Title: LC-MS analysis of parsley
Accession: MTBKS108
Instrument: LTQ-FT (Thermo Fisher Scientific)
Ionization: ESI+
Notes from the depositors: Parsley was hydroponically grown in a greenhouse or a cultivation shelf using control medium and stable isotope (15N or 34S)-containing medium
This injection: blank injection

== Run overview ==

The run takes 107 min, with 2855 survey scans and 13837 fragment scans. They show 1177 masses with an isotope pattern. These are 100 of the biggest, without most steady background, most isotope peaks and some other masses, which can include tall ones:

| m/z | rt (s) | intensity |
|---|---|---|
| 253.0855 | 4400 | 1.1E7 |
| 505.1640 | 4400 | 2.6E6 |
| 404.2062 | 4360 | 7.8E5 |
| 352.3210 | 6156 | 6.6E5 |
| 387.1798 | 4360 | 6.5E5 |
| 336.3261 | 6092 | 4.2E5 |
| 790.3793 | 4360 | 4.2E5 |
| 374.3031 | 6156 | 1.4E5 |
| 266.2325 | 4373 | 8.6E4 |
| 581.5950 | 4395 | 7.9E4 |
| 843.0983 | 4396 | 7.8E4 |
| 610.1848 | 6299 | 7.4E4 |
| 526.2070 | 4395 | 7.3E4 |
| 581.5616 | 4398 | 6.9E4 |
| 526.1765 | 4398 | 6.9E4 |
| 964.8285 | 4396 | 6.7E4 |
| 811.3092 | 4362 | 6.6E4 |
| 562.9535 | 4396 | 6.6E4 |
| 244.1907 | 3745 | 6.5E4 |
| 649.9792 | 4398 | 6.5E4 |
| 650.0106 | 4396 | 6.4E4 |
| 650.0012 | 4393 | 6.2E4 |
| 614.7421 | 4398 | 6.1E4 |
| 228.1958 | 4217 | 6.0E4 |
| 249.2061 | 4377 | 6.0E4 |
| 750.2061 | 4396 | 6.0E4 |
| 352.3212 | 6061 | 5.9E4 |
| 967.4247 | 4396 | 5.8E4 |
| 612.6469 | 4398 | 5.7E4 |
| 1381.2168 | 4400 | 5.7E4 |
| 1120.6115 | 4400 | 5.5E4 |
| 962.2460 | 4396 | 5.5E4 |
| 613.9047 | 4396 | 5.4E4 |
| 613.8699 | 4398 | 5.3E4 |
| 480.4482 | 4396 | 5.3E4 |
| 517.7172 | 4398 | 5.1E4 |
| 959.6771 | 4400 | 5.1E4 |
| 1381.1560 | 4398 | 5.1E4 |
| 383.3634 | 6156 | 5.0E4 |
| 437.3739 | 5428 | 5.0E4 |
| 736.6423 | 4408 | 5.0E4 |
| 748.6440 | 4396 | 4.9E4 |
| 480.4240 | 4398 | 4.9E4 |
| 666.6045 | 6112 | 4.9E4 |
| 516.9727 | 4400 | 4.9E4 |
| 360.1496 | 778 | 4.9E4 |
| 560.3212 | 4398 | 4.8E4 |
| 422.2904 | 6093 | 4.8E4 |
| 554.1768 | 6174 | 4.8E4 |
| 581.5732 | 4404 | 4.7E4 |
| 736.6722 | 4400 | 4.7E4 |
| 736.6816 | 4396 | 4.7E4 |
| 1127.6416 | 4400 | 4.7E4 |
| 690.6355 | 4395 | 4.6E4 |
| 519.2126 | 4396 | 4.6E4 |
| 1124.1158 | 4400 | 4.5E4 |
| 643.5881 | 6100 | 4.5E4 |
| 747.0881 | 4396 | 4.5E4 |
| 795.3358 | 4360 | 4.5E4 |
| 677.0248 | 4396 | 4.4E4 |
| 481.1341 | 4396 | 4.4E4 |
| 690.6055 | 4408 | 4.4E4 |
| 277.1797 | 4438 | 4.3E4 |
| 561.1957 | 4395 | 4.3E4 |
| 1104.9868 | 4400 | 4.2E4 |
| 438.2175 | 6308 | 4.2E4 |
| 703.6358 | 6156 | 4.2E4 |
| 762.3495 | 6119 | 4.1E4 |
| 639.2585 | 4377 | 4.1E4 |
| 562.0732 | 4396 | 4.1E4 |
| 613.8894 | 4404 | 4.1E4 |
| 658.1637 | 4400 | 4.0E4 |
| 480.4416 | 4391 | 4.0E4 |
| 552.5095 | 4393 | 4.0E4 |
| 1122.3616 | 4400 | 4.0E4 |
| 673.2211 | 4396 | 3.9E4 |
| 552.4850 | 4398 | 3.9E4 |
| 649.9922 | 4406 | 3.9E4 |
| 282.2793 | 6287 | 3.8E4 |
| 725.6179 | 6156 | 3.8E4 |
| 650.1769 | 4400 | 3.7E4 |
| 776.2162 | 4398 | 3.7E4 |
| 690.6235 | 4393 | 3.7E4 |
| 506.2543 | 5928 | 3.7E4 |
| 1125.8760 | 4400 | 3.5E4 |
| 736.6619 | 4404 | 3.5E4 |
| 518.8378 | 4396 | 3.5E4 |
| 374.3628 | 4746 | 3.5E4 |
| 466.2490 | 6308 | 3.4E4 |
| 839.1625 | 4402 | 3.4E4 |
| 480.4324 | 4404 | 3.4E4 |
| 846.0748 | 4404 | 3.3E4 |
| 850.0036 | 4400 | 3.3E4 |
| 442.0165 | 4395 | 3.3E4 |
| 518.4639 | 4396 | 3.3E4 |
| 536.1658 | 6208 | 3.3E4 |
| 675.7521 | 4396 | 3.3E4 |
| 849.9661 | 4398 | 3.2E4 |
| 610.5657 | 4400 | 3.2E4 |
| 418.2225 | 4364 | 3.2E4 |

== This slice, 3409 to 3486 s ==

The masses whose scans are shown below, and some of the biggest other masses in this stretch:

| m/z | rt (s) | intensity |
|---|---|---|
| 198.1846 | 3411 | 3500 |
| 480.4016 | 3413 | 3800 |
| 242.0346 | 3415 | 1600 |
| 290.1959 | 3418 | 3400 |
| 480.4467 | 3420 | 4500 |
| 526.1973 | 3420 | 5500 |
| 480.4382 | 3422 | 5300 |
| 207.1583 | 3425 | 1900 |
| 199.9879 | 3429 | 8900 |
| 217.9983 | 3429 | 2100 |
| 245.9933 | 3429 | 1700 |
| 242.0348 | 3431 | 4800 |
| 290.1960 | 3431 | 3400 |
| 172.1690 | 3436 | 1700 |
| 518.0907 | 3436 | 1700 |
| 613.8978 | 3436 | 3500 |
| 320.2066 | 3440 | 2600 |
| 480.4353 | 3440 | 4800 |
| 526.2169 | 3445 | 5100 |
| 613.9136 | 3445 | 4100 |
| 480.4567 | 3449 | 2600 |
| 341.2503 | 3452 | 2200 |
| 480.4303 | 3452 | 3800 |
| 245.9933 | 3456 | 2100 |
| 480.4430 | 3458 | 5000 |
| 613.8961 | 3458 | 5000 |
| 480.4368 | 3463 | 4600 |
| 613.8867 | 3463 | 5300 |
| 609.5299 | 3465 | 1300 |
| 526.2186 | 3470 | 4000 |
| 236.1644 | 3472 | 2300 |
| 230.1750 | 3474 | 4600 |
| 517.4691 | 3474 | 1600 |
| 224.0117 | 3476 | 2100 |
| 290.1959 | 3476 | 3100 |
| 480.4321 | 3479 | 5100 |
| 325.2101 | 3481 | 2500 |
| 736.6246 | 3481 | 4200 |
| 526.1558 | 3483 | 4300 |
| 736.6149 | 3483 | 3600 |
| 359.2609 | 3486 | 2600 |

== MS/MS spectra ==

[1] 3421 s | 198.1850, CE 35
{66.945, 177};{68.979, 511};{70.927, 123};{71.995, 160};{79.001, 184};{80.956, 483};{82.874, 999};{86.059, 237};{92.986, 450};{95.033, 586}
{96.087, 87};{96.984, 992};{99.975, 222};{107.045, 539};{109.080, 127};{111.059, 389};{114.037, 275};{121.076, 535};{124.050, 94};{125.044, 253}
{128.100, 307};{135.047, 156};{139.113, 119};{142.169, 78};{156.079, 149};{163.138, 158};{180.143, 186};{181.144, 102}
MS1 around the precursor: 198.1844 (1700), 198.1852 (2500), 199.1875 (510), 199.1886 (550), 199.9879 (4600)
Tentative composition C12H24NO+. A better scan would help confirm this. Much of the strong signal is not assigned to this ion.

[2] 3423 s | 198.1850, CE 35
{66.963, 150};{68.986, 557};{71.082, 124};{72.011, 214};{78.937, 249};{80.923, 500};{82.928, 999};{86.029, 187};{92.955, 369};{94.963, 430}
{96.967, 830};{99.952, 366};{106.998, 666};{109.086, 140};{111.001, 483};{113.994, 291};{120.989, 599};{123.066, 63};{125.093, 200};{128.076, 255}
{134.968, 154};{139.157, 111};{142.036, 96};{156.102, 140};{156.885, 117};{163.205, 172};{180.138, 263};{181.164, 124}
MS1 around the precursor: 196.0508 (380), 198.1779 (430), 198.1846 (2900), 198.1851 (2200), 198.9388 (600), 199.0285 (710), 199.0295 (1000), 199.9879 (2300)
Tentative composition C12H24NO+. Much of the strong signal is not assigned to this ion. The spectrum may be mixed.

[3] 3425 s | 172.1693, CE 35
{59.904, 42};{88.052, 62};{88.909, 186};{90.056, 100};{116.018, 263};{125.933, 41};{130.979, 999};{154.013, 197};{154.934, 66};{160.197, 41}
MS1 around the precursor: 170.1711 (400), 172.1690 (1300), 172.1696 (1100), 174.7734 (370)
Tentative composition C10H22NO+. Much of the strong signal is not assigned to this ion.

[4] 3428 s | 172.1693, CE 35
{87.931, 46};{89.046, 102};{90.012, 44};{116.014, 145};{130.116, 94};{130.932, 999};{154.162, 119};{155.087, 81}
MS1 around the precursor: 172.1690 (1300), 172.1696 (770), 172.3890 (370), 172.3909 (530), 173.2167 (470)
Tentative composition C10H22NO+. A better scan would help confirm this. Much of the strong signal is not assigned to this ion. The spectrum may be mixed.

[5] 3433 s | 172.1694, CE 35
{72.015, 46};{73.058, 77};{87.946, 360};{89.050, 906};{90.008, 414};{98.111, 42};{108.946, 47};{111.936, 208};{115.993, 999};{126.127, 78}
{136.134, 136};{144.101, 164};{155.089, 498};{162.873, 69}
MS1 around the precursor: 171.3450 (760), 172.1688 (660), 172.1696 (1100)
Tentative composition C10H22NO+. A better scan would help confirm this. Much of the strong signal is not assigned to this ion.

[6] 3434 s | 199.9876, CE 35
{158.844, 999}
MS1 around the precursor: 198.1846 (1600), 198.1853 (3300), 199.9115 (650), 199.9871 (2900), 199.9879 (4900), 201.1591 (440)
Likely inorganic or metal-containing ion.

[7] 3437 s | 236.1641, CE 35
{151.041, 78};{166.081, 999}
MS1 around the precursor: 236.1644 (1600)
Tentative composition C14H22NO2+. Much of the strong signal is not assigned to this ion.

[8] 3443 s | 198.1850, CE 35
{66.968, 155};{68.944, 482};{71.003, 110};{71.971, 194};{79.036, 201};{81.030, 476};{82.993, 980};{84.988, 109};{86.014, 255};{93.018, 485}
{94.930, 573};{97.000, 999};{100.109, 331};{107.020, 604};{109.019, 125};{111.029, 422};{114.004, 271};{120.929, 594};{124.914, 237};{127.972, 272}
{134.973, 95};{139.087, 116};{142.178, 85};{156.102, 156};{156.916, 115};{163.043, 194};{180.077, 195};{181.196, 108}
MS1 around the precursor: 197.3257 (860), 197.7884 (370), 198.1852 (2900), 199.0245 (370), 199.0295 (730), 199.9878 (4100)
Tentative composition C12H24NO+. Much of the strong signal is not assigned to this ion.

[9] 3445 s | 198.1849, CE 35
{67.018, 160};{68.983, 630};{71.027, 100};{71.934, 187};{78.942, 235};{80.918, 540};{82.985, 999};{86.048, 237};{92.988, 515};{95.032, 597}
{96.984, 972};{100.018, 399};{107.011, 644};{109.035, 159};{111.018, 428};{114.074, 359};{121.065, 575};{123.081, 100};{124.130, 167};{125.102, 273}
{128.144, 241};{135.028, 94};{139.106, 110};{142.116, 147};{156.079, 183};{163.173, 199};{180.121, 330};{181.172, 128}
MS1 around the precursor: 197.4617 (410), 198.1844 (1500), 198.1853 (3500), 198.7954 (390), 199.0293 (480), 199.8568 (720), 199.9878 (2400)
Tentative composition C12H24NO+. Much of the strong signal is not assigned to this ion.

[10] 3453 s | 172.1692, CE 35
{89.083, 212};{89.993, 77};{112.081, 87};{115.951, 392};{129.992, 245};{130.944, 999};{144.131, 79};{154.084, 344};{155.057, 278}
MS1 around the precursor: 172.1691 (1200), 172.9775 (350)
Tentative composition C10H22NO+. A better scan would help confirm this. Much of the strong signal is not assigned to this ion.

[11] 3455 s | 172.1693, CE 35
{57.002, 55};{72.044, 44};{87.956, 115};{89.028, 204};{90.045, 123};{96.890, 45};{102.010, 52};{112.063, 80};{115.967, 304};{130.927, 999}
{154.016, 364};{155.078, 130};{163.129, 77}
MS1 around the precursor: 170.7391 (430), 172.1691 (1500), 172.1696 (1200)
Tentative composition C10H22NO+. A better scan would help confirm this. Much of the strong signal is not assigned to this ion.

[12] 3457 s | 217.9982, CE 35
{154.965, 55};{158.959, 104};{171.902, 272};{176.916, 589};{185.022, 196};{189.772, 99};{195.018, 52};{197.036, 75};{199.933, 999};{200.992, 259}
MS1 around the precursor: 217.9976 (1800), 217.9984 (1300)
Likely inorganic or metal-containing ion.

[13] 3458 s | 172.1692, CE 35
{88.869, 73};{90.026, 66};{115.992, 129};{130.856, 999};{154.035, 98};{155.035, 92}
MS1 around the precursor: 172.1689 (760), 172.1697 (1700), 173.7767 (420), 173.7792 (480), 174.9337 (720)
Tentative composition C10H22NO+. Much of the strong signal is not assigned to this ion.

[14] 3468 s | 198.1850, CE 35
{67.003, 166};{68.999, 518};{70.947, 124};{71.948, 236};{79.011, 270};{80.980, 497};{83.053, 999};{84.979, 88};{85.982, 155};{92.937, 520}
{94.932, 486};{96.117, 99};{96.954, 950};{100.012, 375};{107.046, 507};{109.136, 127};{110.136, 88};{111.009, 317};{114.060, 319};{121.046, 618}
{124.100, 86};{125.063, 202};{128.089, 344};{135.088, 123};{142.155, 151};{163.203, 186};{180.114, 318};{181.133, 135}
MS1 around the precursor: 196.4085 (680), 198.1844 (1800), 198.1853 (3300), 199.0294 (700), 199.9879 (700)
Tentative composition C12H24NO+. Much of the strong signal is not assigned to this ion.

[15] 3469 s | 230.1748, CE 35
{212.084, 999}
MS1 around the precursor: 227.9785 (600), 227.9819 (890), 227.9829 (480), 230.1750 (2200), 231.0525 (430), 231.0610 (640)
Tentative composition C12H24NO3+. Much of the strong signal is not assigned to this ion.

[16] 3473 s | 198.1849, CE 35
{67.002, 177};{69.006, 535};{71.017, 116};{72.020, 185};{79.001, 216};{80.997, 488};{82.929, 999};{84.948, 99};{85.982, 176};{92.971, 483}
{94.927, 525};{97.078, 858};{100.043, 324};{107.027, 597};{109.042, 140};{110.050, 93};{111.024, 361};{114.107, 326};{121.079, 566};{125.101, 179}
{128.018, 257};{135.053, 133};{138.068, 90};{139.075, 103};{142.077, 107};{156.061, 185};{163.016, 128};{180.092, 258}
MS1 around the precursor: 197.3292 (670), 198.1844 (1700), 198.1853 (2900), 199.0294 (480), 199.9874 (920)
Tentative composition C12H24NO+. Much of the strong signal is not assigned to this ion.

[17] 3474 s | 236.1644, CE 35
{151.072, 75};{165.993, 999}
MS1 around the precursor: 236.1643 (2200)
Composition C14H22NO2+; not identified further. A better scan would help confirm this. Much of the strong signal is not assigned to this ion.

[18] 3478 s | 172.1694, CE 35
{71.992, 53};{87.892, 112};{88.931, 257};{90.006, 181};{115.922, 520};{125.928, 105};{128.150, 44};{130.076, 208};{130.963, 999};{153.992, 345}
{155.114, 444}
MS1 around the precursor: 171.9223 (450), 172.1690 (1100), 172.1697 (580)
Tentative composition C10H22NO+. Much of the strong signal is not assigned to this ion.

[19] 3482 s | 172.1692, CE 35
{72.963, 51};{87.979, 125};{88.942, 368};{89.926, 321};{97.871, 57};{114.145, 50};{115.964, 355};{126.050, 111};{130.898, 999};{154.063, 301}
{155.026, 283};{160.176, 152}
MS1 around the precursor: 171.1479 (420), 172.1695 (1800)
Tentative composition C10H22NO+. A better scan would help confirm this. Much of the strong signal is not assigned to this ion.

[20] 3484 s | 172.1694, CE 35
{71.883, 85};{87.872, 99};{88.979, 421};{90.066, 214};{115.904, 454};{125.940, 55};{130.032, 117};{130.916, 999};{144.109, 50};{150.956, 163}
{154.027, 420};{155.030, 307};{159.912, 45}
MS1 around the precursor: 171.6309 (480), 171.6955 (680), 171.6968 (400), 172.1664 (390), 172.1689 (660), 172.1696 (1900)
Tentative composition C10H22NO+. Much of the strong signal is not assigned to this ion. The spectrum may be mixed.

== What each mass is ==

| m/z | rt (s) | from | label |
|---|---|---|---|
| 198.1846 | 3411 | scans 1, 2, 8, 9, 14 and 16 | tentatively C12H24NO+ (the spectrum may be mixed) |
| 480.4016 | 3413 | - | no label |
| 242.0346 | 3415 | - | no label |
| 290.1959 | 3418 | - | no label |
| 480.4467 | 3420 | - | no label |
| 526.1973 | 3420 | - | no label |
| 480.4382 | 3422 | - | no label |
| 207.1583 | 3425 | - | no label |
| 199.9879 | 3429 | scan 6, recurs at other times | probably an inorganic or metal-containing ion (perhaps background, or a peak's tail) |
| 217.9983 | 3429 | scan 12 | probably an inorganic or metal-containing ion |
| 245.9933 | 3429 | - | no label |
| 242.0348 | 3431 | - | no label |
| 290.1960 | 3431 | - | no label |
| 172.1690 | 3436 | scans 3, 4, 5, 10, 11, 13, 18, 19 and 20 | tentatively C10H22NO+ (the spectrum may be mixed) |
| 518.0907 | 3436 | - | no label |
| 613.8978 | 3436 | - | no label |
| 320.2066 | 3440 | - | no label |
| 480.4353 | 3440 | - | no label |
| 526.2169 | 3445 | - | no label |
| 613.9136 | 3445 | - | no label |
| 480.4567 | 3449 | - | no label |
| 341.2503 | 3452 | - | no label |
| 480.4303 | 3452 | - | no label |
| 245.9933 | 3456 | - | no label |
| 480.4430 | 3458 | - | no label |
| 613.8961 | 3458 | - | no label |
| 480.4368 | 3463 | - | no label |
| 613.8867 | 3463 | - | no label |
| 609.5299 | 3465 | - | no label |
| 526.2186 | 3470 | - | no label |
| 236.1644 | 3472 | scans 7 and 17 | tentatively C14H22NO2+ (the spectrum may be mixed) |
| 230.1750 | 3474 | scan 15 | tentatively C12H24NO3+ (the spectrum may be mixed) |
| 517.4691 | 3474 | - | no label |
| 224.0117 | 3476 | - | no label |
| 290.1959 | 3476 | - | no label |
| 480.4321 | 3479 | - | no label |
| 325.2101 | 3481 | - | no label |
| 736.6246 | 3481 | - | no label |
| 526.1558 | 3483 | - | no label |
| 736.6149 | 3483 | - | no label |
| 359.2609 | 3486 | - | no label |